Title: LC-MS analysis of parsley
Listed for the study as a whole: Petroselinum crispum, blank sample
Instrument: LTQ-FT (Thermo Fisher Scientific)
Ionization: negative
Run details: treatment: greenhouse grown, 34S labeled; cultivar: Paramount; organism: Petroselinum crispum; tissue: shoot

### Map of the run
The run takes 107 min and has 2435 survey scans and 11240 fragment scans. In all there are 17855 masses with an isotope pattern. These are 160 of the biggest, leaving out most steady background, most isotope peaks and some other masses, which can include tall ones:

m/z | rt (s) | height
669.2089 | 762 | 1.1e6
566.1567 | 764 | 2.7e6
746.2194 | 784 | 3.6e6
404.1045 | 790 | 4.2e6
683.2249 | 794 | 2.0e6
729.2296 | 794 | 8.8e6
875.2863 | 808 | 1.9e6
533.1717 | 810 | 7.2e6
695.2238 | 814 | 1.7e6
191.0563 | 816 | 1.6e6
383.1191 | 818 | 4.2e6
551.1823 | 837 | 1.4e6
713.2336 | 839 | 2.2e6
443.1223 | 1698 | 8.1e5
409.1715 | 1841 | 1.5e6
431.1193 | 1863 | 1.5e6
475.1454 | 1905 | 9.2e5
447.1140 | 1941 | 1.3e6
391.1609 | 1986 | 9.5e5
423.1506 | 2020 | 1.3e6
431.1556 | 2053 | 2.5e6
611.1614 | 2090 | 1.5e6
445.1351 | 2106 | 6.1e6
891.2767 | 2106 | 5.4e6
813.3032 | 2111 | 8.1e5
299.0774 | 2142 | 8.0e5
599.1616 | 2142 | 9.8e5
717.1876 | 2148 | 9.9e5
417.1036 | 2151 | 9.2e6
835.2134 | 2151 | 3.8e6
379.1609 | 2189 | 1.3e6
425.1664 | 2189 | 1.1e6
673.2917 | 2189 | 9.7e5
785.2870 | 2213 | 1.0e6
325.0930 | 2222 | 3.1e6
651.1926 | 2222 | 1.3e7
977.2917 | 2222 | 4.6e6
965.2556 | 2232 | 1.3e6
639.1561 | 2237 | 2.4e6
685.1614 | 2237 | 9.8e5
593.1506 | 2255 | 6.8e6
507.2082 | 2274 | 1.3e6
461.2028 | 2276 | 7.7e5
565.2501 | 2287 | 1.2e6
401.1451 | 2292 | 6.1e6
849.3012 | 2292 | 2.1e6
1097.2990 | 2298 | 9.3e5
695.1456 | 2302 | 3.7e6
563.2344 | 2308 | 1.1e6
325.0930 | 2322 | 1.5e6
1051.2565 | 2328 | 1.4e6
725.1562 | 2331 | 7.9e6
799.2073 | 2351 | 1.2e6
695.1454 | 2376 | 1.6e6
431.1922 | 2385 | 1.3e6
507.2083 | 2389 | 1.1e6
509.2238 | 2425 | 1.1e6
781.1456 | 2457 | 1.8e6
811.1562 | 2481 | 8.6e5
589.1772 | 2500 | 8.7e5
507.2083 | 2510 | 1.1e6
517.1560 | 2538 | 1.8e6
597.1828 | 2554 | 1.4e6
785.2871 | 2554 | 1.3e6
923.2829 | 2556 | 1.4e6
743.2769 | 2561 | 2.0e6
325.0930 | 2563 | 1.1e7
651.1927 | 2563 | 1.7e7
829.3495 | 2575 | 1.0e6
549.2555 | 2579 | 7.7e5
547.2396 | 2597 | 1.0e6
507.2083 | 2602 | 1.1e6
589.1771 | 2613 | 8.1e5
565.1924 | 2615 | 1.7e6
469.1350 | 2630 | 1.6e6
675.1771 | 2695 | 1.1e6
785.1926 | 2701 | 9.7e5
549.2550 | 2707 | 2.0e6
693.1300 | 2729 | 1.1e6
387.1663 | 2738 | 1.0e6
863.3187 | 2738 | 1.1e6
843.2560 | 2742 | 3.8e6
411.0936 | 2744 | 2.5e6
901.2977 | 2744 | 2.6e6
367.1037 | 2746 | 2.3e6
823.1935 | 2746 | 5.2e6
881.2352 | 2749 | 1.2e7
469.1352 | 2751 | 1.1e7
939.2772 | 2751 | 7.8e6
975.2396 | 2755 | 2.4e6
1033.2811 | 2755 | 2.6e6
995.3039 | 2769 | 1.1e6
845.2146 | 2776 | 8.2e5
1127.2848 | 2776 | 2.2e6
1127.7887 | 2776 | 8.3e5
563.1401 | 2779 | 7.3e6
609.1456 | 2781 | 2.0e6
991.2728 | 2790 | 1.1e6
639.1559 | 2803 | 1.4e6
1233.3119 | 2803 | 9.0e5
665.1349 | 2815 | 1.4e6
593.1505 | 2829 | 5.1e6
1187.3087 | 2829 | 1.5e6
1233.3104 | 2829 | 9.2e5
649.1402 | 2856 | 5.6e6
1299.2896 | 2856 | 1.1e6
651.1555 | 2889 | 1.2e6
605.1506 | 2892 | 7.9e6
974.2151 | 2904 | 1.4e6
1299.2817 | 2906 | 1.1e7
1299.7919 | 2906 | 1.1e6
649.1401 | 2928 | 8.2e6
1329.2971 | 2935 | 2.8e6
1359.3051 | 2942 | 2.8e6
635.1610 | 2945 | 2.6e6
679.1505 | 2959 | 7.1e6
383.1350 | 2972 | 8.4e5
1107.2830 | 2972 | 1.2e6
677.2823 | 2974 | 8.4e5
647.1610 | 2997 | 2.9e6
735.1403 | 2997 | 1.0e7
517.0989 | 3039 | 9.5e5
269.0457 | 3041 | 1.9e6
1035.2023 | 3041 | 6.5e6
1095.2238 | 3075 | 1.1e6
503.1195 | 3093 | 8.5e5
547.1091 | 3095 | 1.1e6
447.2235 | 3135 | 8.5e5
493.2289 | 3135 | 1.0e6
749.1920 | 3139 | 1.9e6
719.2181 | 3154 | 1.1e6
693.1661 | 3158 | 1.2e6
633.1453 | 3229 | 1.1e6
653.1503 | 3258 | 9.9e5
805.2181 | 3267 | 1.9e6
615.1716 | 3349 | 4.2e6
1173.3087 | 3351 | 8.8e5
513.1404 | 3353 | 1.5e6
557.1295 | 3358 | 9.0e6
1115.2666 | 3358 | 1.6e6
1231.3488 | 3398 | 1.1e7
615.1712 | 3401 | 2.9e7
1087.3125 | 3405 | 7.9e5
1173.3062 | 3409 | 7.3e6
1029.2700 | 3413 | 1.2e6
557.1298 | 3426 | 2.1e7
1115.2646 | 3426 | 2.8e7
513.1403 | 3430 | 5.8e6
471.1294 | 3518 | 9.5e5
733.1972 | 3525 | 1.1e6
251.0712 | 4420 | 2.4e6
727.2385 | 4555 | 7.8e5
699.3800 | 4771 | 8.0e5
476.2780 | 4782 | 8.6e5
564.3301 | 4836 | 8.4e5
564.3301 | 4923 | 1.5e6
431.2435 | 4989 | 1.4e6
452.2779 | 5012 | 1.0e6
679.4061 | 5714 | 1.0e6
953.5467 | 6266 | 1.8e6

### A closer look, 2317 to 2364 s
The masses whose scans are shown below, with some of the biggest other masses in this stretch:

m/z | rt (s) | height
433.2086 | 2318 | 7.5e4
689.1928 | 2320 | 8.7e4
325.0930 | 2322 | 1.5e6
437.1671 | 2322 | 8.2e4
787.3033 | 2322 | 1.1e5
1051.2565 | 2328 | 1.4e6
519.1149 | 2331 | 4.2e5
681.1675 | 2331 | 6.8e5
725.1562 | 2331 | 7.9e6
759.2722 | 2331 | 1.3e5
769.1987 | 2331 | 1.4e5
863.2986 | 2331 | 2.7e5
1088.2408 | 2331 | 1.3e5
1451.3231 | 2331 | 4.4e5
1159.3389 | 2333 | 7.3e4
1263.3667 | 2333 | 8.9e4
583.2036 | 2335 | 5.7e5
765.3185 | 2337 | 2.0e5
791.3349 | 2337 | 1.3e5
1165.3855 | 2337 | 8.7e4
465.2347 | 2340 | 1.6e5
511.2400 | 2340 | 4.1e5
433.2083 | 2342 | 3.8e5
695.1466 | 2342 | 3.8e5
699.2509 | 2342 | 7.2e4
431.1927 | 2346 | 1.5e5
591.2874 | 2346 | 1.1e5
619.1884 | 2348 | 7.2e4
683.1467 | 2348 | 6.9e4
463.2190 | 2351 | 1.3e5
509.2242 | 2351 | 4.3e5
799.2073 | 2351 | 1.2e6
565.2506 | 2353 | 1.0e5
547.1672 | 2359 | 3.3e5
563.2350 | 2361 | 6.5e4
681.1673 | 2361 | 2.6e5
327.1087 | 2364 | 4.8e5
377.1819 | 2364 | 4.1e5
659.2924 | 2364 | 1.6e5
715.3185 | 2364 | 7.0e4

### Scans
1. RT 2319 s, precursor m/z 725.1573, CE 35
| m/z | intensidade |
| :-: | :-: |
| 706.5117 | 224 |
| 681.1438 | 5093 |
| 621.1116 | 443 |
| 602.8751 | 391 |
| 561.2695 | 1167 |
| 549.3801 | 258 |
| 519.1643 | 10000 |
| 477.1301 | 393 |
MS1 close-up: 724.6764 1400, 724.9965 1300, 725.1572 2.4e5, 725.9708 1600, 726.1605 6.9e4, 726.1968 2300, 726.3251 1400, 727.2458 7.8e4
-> Tentative composition C31H33O20-. This scan alone may not settle the call. Estimated probability 0.73.
Annotated peaks: 621.1116 = C27H25O17-

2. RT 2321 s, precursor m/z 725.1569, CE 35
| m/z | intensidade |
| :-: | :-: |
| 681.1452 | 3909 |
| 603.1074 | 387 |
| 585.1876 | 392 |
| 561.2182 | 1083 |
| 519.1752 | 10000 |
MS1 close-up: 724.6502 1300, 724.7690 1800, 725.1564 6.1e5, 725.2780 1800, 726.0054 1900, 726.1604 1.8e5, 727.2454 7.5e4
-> Tentative composition C31H33O20-. This scan alone may not settle the call.

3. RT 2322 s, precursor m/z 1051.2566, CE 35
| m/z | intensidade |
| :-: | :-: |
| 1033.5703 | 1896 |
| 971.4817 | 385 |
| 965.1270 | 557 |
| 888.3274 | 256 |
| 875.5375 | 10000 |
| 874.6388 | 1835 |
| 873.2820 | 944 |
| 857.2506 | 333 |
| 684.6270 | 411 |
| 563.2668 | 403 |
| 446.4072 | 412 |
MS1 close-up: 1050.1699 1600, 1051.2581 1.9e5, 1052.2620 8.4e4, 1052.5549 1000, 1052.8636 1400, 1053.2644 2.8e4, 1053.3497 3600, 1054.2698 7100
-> Tentative composition C46H51O28-. This scan alone may not settle the call. Some main peaks are unassigned, so the spectrum may be mixed.

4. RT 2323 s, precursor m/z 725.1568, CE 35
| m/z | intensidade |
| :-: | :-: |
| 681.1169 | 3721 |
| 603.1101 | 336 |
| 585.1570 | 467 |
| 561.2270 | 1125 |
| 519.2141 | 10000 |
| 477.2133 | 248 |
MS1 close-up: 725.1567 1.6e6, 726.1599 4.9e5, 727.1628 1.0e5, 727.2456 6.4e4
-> Tentative composition C31H33O20-. This scan alone may not settle the call. Some main peaks are unassigned, so the spectrum may be mixed.

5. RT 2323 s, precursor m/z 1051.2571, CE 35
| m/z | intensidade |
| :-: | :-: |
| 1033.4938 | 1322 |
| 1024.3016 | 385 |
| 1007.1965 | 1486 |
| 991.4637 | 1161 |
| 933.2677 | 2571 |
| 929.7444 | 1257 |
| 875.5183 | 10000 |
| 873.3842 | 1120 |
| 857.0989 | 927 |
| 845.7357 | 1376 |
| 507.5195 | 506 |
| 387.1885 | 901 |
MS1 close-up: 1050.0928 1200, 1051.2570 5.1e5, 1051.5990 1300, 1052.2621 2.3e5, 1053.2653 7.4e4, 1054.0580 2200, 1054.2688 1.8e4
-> Tentative composition C46H51O28-. This scan alone may not settle the call. Some main peaks are unassigned, so the spectrum may be mixed.

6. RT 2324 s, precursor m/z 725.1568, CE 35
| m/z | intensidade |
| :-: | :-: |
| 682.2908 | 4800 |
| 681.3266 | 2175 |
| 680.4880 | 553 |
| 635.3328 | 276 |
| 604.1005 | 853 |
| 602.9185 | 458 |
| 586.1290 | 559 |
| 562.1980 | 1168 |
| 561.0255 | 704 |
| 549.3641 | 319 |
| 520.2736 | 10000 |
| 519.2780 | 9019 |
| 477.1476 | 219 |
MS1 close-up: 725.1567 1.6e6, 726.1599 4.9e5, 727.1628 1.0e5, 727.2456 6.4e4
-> Tentative composition C31H33O20-. This scan alone may not settle the call. Some main peaks are unassigned, so the spectrum may be mixed.

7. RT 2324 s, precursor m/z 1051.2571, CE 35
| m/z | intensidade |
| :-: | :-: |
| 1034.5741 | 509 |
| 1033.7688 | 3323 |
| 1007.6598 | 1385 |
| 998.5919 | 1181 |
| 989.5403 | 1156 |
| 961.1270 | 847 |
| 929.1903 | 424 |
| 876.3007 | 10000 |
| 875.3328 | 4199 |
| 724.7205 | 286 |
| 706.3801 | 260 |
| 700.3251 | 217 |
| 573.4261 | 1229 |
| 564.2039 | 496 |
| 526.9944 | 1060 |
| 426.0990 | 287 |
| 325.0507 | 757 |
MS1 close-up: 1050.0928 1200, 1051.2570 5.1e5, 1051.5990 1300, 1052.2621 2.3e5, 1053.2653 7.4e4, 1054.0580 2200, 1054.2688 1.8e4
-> Tentative composition C46H51O28-. This scan alone may not settle the call. Some main peaks are unassigned, so the spectrum may be mixed.

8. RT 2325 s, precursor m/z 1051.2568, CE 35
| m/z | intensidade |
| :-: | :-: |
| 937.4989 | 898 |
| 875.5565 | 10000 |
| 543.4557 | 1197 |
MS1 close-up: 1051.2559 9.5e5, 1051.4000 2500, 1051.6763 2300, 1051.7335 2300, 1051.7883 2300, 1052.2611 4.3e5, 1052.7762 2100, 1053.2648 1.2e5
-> Tentative composition C46H51O28-. This scan alone may not settle the call. Some main peaks are unassigned, so the spectrum may be mixed.

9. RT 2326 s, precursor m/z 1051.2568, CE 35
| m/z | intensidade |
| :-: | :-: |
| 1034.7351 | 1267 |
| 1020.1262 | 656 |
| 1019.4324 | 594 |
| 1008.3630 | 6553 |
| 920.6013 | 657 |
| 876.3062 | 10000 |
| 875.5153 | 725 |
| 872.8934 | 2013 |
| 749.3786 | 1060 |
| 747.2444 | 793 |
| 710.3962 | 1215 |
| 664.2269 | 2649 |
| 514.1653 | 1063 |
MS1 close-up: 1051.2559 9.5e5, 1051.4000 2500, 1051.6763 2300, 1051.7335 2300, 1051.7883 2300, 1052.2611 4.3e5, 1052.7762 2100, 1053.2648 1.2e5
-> Tentative composition C46H51O28-. This scan alone may not settle the call. Some main peaks are unassigned, so the spectrum may be mixed.

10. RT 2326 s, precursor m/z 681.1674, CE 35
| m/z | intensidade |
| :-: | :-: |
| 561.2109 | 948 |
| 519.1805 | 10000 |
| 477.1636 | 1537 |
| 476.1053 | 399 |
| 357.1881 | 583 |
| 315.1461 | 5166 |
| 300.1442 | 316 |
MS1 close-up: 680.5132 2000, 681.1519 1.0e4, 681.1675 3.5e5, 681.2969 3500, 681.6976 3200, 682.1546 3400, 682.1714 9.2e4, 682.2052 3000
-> Tentative composition C30H33O18-. This scan alone may not settle the call. Some main peaks are unassigned, so the spectrum may be mixed.

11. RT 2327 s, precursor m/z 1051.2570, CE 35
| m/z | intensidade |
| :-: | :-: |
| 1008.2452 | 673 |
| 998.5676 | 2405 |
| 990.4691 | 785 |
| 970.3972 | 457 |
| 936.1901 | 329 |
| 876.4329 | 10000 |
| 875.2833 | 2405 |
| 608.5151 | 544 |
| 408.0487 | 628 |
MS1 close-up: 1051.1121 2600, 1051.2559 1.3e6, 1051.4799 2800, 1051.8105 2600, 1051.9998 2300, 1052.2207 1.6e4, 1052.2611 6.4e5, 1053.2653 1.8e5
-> Tentative composition C46H51O28-. This scan alone may not settle the call. Some main peaks are unassigned, so the spectrum may be mixed.

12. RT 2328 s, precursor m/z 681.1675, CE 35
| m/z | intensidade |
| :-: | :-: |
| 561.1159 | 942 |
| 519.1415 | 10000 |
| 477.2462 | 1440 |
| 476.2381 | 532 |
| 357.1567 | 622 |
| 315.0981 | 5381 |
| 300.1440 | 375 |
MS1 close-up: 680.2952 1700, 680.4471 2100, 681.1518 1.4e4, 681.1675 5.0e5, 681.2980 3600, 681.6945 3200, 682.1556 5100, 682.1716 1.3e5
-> Tentative composition C30H33O18-. This scan alone may not settle the call. Some main peaks are unassigned, so the spectrum may be mixed.

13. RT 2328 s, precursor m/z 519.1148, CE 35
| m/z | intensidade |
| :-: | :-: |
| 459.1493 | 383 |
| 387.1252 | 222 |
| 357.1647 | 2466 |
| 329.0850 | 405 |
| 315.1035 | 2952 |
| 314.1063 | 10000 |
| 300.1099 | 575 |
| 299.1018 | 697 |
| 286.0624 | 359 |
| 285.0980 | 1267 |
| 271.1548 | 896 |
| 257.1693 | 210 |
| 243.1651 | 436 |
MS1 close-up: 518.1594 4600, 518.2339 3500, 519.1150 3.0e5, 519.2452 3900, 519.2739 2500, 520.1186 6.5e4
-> Tentative composition C24H23O13-. Possibly formed in the source. Some main peaks are unassigned, so the spectrum may be mixed.

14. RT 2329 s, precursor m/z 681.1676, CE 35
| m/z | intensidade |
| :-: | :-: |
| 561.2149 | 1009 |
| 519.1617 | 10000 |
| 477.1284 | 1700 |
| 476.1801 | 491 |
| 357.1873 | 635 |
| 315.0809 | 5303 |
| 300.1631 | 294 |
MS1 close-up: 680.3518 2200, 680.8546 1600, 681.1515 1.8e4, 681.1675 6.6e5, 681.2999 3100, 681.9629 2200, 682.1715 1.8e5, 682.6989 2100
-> Tentative composition C30H33O18-. This scan alone may not settle the call.

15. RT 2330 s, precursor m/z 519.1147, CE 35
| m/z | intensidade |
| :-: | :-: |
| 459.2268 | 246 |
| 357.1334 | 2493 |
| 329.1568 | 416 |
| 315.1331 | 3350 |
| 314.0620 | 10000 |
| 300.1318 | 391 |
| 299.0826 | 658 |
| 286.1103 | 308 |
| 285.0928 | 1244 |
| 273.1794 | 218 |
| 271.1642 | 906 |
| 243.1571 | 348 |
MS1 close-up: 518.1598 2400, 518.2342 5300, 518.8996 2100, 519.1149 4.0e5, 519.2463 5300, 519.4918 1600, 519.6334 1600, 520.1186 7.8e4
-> Tentative composition C24H23O13-. Possibly formed in the source.

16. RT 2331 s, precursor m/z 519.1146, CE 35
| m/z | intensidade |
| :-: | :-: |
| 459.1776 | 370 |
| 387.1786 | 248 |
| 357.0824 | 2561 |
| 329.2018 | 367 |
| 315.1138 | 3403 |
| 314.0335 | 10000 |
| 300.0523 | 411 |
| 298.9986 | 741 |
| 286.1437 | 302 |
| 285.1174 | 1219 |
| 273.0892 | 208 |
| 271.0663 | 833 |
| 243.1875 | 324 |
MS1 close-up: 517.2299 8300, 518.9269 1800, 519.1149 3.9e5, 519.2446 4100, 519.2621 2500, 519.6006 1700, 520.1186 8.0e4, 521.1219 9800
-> Tentative composition C24H23O13-. Possibly formed in the source. Some main peaks are unassigned, so the spectrum may be mixed.

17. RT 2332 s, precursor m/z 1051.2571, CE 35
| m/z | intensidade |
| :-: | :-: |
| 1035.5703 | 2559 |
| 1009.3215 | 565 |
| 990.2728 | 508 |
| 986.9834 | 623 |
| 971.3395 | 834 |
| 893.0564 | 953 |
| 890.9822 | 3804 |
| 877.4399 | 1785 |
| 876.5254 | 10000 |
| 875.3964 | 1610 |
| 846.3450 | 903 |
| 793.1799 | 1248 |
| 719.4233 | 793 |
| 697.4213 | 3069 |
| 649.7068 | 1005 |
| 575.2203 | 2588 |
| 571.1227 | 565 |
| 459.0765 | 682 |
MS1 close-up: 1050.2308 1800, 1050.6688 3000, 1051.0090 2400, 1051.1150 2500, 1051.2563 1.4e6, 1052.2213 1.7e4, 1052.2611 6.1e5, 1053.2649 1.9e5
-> Tentative composition C46H51O28-. This scan alone may not settle the call. Some main peaks are unassigned, so the spectrum may be mixed.

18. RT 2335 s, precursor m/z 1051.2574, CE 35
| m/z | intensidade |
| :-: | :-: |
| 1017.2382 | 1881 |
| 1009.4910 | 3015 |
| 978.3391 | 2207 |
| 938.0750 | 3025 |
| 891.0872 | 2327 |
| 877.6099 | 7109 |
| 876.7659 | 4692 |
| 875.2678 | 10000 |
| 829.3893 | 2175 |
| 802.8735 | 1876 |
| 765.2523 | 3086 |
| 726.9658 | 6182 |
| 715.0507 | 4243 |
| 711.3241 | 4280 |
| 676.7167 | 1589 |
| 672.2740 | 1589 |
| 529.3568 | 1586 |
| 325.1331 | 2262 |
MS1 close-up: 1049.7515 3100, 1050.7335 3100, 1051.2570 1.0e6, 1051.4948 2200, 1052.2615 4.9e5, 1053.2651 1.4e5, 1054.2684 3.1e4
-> Tentative composition C46H51O28-. This scan alone may not settle the call. Some main peaks are unassigned, so the spectrum may be mixed.

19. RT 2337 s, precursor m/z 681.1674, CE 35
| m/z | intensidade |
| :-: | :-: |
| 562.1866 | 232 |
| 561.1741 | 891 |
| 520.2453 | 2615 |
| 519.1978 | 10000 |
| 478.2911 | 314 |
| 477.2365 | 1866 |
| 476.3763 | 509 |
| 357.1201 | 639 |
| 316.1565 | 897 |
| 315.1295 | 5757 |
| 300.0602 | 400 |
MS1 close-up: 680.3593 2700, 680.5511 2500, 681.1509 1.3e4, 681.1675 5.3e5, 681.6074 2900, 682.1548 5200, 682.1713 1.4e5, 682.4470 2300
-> Tentative composition C30H33O18-. This scan alone may not settle the call. Some main peaks are unassigned, so the spectrum may be mixed.

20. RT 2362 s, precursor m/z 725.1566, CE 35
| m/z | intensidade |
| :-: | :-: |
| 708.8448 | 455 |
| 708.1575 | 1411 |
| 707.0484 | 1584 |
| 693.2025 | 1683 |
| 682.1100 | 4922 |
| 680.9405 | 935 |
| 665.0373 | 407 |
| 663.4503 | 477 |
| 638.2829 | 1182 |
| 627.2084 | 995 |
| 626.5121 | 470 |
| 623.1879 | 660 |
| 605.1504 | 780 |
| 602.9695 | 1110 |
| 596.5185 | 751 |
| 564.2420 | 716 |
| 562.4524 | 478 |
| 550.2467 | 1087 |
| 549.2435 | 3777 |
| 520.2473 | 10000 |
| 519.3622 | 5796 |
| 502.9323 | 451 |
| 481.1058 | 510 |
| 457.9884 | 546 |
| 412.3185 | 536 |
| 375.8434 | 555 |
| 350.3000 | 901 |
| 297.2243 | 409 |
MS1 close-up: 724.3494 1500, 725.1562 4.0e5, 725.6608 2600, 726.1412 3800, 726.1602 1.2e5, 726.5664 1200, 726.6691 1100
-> Tentative composition C31H33O20-. This scan alone may not settle the call. Some main peaks are unassigned, so the spectrum may be mixed.

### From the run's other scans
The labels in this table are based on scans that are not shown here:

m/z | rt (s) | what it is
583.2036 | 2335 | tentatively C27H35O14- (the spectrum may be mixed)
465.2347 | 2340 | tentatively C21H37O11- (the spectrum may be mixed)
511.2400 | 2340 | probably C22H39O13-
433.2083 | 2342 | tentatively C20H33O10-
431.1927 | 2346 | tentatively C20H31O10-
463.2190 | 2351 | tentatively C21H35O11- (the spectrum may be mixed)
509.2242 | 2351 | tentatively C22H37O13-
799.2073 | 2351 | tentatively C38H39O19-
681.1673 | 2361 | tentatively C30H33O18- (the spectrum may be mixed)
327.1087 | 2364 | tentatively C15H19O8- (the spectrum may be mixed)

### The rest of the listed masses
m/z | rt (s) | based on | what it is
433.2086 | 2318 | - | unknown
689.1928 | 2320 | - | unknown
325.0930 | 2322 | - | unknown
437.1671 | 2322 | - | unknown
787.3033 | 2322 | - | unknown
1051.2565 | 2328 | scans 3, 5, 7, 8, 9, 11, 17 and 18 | tentatively C46H51O28- (the spectrum may be mixed)
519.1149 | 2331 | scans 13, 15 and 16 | tentatively C24H23O13- (the spectrum may be mixed)
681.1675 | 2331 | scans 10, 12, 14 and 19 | tentatively C30H33O18- (the spectrum may be mixed)
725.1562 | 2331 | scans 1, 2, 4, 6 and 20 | tentatively C31H33O20-
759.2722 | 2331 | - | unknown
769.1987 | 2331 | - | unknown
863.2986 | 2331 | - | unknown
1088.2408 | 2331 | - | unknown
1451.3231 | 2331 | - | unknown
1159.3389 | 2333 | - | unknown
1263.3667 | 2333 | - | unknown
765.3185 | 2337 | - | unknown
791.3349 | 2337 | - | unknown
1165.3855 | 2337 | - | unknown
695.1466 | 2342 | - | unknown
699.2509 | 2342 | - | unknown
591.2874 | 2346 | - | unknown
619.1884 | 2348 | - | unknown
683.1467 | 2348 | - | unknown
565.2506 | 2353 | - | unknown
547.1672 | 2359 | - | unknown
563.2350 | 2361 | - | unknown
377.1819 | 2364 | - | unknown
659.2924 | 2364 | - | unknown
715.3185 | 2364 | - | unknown